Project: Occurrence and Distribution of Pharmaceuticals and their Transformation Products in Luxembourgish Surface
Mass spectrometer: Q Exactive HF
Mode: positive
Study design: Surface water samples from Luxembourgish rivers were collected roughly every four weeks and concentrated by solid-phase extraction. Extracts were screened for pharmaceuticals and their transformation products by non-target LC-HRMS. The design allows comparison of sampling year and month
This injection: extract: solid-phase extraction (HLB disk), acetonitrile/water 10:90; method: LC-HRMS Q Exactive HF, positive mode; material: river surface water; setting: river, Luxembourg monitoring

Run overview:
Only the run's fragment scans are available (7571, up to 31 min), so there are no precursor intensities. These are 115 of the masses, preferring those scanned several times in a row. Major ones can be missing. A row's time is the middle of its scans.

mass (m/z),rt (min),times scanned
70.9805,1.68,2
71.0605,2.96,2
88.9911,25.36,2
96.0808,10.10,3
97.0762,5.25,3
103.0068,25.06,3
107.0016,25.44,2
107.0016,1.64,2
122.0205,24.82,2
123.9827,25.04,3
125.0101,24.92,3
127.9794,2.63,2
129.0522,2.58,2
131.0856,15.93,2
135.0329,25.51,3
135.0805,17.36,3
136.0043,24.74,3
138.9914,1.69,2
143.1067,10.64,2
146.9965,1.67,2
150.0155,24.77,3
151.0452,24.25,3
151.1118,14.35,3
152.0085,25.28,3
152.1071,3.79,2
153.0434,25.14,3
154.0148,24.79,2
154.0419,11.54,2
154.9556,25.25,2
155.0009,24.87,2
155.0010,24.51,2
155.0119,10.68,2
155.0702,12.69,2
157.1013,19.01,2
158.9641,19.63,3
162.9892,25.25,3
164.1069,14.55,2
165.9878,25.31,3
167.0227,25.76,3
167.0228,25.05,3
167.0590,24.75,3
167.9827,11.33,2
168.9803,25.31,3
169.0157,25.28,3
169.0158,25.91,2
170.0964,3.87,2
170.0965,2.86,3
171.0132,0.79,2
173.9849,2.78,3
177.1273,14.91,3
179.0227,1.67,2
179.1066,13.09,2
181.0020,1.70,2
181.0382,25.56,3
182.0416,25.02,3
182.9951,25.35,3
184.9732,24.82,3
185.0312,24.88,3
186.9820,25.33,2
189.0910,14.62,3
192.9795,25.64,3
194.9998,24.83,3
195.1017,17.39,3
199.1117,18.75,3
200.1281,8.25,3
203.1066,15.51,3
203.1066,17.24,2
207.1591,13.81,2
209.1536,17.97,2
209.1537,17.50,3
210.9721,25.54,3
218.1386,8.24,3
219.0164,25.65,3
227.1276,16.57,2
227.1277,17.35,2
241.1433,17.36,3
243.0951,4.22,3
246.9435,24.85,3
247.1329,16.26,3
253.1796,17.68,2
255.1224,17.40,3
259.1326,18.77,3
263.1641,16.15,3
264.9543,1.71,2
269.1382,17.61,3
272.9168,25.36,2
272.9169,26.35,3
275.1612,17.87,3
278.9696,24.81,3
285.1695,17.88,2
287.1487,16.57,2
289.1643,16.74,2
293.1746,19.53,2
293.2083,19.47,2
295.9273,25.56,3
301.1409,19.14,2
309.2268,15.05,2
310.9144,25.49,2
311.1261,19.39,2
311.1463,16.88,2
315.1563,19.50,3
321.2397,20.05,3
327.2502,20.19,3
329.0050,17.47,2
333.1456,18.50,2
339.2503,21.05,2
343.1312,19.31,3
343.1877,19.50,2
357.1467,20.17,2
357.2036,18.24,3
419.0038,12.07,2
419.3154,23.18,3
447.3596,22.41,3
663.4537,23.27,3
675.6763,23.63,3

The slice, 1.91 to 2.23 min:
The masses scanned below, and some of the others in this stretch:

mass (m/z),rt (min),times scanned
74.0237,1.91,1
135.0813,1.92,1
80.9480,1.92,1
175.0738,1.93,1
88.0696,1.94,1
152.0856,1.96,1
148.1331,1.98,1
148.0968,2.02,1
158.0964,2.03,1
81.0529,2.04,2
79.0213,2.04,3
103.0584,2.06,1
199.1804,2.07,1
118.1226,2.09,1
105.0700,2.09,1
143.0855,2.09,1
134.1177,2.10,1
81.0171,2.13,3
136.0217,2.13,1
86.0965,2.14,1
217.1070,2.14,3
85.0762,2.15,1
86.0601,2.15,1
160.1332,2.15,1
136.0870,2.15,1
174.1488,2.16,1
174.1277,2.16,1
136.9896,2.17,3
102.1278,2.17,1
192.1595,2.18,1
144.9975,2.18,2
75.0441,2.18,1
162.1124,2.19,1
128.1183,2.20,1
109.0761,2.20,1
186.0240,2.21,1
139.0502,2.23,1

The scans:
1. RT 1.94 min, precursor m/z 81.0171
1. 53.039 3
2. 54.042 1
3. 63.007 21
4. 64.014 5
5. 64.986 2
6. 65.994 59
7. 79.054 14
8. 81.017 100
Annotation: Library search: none. No confident formula. Neutral losses: H2O to 63.007.

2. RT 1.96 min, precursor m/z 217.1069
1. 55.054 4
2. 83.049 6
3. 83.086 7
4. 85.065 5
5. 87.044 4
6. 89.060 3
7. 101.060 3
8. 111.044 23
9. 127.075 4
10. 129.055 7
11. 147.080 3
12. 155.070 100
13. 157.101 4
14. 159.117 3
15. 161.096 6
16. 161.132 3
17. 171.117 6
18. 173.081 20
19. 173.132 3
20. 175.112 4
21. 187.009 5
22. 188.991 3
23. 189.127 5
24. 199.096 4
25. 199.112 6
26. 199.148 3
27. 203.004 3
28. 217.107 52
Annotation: Likely formula C10H16O5 ([M+H]+, ion C10H17O5+).
Ranked candidates:
Lactone G (AA-DEG), O=C1CCCCC(=O)OCCOCCO1 as [M+H]+ 21%
bis(2-hydroxyethyl) hexanedioate, O=C(CCCCC(=O)OCCO)OCCO as [M+H-H2O]+ 6%
other 73%
Annotated peaks:
217.107 = C10H17O5+ precursor
199.096 = C10H15O4+ (loss of H2O)
173.081 = C8H13O4+ (loss of C2H4O)
155.070 = C8H11O3+ (loss of C2H6O2)
129.055 = C6H9O3+ (loss of C4H8O2)
127.075 = C7H11O2+ (loss of C3H6O3)
111.044 = C6H7O2+
85.065 = C5H9O+
83.086 = C6H11+
83.049 = C5H7O+

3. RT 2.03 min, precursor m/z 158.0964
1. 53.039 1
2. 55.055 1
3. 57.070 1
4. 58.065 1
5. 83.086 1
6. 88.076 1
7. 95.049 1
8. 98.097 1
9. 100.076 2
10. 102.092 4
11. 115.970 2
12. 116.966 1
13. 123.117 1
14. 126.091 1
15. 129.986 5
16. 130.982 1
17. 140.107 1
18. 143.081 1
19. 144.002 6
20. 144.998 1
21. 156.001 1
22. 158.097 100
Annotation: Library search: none. No confident formula. By mass alone: 55.055 C4H7+, 53.039 C4H5+.

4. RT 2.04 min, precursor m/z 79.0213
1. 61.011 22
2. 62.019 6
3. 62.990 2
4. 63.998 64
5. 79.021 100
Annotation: [M+H]+ of C2H6OS: Dimethyl sulfoxide, C[S+](C)[O-].
Ranked candidates for C2H6OS [M+H]+:
Dimethyl sulfoxide, C[S+](C)[O-] 90%
other 10%
Annotated peaks:
79.021 = C2H7OS+ precursor
61.011 = C2H5S+ (loss of H2O)

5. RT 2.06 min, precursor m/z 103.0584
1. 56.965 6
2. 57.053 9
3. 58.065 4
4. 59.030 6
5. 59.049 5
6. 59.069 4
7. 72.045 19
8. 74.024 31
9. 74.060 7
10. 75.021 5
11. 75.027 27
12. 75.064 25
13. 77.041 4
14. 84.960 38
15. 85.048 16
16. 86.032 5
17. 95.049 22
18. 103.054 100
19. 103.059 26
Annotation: Ion formula C4H8NO2+; adduct and structure open. The selected precursor is its M+1 isotope peak.

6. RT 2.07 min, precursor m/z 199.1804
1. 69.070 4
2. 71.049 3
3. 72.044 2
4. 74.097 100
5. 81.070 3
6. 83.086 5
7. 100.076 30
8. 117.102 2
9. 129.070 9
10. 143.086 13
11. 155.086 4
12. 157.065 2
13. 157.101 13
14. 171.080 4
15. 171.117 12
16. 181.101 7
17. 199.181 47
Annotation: [M+H]+ of C11H22N2O; a weak lead is 3-cyclohexyl-1,1-diethylurea, CCN(CC)C(=O)NC1CCCCC1 or something close to it. Class: Organic carbonic acids and derivatives.
Ranked candidates for C11H22N2O [M+H]+:
3-cyclohexyl-1,1-diethylurea, CCN(CC)C(=O)NC1CCCCC1 27%
other 73%
Annotated peaks:
199.181 = C11H23N2O+ precursor
100.076 = C5H10NO+ (loss of C6H13N)
83.086 = C6H11+
74.097 = C4H12N+

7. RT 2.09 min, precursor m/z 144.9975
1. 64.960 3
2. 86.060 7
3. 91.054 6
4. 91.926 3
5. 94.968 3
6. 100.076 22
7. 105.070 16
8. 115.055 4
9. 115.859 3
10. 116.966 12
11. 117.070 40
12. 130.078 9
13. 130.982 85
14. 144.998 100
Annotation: Reads as inorganic or metal-containing ion.

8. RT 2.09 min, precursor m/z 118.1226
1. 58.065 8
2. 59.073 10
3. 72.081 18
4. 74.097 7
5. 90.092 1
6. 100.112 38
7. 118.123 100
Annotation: [M+H]+ of C6H15NO, probably N,N-Diethylethanolamine, CCN(CC)CCO. Class: Organonitrogen compounds.
Ranked candidates for C6H15NO [M+H]+:
N,N-Diethylethanolamine, CCN(CC)CCO 83%
other 17%
Annotated peaks:
118.123 = C6H16NO+ precursor
100.112 = C6H14N+ (loss of H2O)
74.097 = C4H12N+ (loss of C2H4O)
72.081 = C4H10N+ (loss of C2H6O)
58.065 = C3H8N+ (loss of C3H8O)

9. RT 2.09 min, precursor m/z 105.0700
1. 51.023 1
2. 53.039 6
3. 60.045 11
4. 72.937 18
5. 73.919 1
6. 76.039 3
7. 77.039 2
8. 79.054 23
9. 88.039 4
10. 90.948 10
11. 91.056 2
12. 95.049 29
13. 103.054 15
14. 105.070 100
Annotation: Ion formula C8H9+; adduct and structure open. This scan alone may not settle the call.

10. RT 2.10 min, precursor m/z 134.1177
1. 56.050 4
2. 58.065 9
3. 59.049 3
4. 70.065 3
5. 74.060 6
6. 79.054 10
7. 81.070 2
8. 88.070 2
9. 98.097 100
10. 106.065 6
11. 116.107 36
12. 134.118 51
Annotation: Level 3: C6H15NO2 | [M+H]+ | Diisopropanolamine or isomer | C(NCC(C)O)C(C)O.
Annotated peaks:
134.118 = C6H16NO2+ precursor
116.107 = C6H14NO+ (loss of H2O)
98.097 = C6H12N+ (loss of 2 H2O)
81.070 = C6H9+ (loss of 2 H2O + NH3)
70.065 = C4H8N+
59.049 = C3H7O+ (loss of C3H9NO)
58.065 = C3H8N+ (loss of C3H8O2)
56.050 = C3H6N+

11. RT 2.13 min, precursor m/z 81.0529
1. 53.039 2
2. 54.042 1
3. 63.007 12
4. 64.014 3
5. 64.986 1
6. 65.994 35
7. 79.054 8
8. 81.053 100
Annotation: Ion formula probably C5H6N+. The selected precursor is its M+1 isotope peak.

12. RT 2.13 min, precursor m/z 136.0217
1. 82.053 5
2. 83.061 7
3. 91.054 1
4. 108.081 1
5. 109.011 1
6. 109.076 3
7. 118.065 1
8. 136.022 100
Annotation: Ion formula probably C7H6NS+.

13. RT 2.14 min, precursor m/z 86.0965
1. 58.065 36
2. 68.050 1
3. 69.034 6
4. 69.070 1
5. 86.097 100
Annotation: Likely formula C5H11N ([M+H]+, ion C5H12N+). Class: Organonitrogen compounds.
Ranked candidates for C5H11N [M+H]+:
2-ethyl-3-methylaziridine, CCC1NC1C 15%
N-ethylcyclopropanamine, CCNC1CC1 4%
1-propan-2-ylaziridine, CC(C)N1CC1 4%
other 77%
Annotated peaks:
86.097 = C5H12N+ precursor
58.065 = C3H8N+ (loss of C2H4)

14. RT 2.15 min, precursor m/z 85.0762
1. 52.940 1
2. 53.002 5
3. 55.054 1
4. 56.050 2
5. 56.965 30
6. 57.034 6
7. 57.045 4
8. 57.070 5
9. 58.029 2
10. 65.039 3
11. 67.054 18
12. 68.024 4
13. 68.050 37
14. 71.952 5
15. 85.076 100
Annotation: Likely formula C4H8N2 ([M+H]+, ion C4H9N2+).

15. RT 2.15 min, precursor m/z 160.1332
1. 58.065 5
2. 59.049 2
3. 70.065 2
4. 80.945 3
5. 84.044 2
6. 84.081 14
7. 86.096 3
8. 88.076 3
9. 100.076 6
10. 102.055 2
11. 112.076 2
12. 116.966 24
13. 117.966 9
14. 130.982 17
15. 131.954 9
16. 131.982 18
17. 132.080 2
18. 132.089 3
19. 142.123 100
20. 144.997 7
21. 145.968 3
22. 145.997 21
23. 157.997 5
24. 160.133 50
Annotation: Ion formula C8H18NO2+; adduct and structure open.
Annotated peaks:
160.133 = C8H18NO2+ precursor
142.123 = C8H16NO+ (loss of H2O)
100.076 = C5H10NO+ (loss of C3H8O)
84.081 = C5H10N+ (loss of C3H8O2)
58.065 = C3H8N+

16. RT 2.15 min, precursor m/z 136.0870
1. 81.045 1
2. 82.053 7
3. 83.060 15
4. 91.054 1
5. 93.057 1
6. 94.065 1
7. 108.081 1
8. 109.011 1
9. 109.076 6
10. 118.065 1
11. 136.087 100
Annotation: Ion formula C7H10N3+; adduct and structure open.
Annotated peaks:
136.087 = C7H10N3+ precursor
109.076 = C6H9N2+ (loss of HCN)
94.065 = C6H8N+ (loss of CH2N2)
83.060 = C4H7N2+ (loss of C3H3N)
81.045 = C4H5N2+ (loss of C3H5N)

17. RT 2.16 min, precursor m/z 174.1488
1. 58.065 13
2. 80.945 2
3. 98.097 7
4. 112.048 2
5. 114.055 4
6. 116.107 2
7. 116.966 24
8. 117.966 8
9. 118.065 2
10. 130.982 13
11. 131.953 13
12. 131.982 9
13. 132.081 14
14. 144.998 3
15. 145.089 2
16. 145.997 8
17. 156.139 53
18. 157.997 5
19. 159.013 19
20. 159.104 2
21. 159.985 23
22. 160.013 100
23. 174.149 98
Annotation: Ion formula probably C9H20NO2+.

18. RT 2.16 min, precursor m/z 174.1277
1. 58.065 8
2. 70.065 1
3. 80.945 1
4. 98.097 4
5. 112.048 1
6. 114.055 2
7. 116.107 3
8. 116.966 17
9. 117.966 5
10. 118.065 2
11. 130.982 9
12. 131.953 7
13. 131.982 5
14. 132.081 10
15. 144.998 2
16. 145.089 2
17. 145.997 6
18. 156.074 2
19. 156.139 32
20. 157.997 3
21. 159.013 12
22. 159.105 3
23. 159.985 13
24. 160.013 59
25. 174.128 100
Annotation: Ion formula C12H16N+; adduct and structure open. This scan alone may not settle the call.

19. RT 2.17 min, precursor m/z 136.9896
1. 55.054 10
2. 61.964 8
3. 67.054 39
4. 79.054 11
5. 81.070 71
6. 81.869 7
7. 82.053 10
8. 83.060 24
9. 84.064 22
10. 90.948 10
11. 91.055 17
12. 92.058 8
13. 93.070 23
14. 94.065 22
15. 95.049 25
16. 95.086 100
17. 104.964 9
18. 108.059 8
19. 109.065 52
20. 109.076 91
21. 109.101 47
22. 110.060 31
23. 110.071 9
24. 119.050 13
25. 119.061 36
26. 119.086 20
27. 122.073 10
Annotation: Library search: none. No confident formula. Neutral losses: C2H6O to 90.948.

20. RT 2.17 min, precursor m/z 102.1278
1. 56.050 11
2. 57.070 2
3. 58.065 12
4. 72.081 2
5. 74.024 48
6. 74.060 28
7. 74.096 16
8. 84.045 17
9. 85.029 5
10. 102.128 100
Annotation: Likely formula C6H15N ([M+H]+, ion C6H16N+).

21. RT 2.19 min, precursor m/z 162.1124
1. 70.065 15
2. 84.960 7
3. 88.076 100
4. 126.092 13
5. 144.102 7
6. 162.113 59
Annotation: Ion formula C7H16NO3+; adduct and structure open. Class: Carboxylic acids and derivatives.
Annotated peaks:
162.113 = C7H16NO3+ precursor
144.102 = C7H14NO2+ (loss of H2O)
126.092 = C7H12NO+ (loss of 2 H2O)
88.076 = C4H10NO+ (loss of C3H6O2)
70.065 = C4H8N+ (loss of C3H8O3)

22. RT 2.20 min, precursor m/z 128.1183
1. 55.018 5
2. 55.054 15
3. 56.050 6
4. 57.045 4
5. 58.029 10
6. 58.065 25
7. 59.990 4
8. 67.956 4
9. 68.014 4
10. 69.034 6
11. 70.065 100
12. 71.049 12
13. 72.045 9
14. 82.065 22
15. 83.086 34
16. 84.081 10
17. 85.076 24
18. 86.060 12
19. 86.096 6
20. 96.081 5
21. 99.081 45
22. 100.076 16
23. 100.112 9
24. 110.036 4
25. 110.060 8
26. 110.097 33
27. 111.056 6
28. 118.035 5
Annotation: Ion formula C6H14N3+; adduct and structure open.
Annotated peaks:
86.096 = C5H12N+ (loss of CH2N2)
85.076 = C4H9N2+ (loss of C2H5N)
84.081 = C5H10N+ (loss of CH4N2)
82.065 = C5H8N+ (loss of CH6N2)
70.065 = C4H8N+ (loss of C2H6N2)
58.065 = C3H8N+ (loss of C3H6N2)
57.045 = C2H5N2+ (loss of C4H9N)
56.050 = C3H6N+ (loss of C3H8N2)
55.054 = C4H7+ (loss of C2H7N3)

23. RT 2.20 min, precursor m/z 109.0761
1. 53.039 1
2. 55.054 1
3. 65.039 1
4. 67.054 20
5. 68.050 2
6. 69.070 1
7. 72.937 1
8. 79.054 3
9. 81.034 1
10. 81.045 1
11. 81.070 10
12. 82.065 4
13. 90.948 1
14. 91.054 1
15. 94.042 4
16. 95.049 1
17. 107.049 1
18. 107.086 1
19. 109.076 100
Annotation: Ion formula C6H9N2+; adduct and structure open. Class: Diazines.
Annotated peaks:
109.076 = C6H9N2+ precursor
82.065 = C5H8N+ (loss of HCN)
69.070 = C5H9+ (loss of CN2)
68.050 = C4H6N+ (loss of C2H3N)
67.054 = C5H7+ (loss of CH2N2)
65.039 = C5H5+ (loss of CH4N2)
55.054 = C4H7+ (loss of C2H2N2)
53.039 = C4H5+ (loss of C2H4N2)

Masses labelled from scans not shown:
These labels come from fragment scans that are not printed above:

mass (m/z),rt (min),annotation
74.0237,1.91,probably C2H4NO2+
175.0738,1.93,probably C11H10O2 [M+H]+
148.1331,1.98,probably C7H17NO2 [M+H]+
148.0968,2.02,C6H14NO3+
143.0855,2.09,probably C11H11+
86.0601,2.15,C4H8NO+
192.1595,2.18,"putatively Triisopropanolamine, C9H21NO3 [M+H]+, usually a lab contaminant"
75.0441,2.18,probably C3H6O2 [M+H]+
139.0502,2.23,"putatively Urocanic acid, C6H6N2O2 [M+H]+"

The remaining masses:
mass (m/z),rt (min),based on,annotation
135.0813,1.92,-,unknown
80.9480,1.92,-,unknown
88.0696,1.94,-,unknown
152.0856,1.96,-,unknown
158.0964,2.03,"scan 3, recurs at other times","unknown (perhaps background, or a peak's tail)"
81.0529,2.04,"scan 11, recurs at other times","perhaps an isotope peak of C5H6N+ (perhaps background, or a peak's tail)"
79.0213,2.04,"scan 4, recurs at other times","Dimethyl sulfoxide, C2H6OS [M+H]+, usually a lab contaminant (perhaps background, or a peak's tail)"
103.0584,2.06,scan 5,perhaps an isotope peak of C4H8NO2+
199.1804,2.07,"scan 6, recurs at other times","tentatively 3-cyclohexyl-1,1-diethylurea or an isomer, C11H22N2O [M+H]+ (perhaps background, or a peak's tail)"
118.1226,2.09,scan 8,"likely N,N-Diethylethanolamine, C6H15NO [M+H]+, usually a lab contaminant"
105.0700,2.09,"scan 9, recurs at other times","probably C8H9+ (perhaps background, or a peak's tail)"
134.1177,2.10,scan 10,"tentatively Diisopropanolamine or an isomer, C6H15NO2 [M+H]+, usually a lab contaminant"
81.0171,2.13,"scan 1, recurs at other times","unknown (perhaps background, or a peak's tail)"
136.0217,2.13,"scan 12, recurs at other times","tentatively C7H6NS+ (perhaps background, or a peak's tail)"
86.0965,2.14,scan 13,probably C5H11N [M+H]+
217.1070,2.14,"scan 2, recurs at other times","probably C10H16O5 [M+H]+ (perhaps background, or a peak's tail)"
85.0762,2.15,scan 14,probably C4H8N2 [M+H]+
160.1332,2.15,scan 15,C8H18NO2+
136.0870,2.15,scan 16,C7H10N3+
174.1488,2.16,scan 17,tentatively C9H20NO2+
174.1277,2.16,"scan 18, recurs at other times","probably C12H16N+ (perhaps background, or a peak's tail)"
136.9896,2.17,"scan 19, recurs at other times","unknown (perhaps background, or a peak's tail)"
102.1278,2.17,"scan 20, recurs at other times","probably C6H15N [M+H]+ (perhaps background, or a peak's tail)"
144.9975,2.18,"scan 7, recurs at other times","probably an inorganic or metal-containing ion (perhaps background, or a peak's tail)"
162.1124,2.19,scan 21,C7H16NO3+
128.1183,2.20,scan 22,C6H14N3+
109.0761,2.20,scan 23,C6H9N2+
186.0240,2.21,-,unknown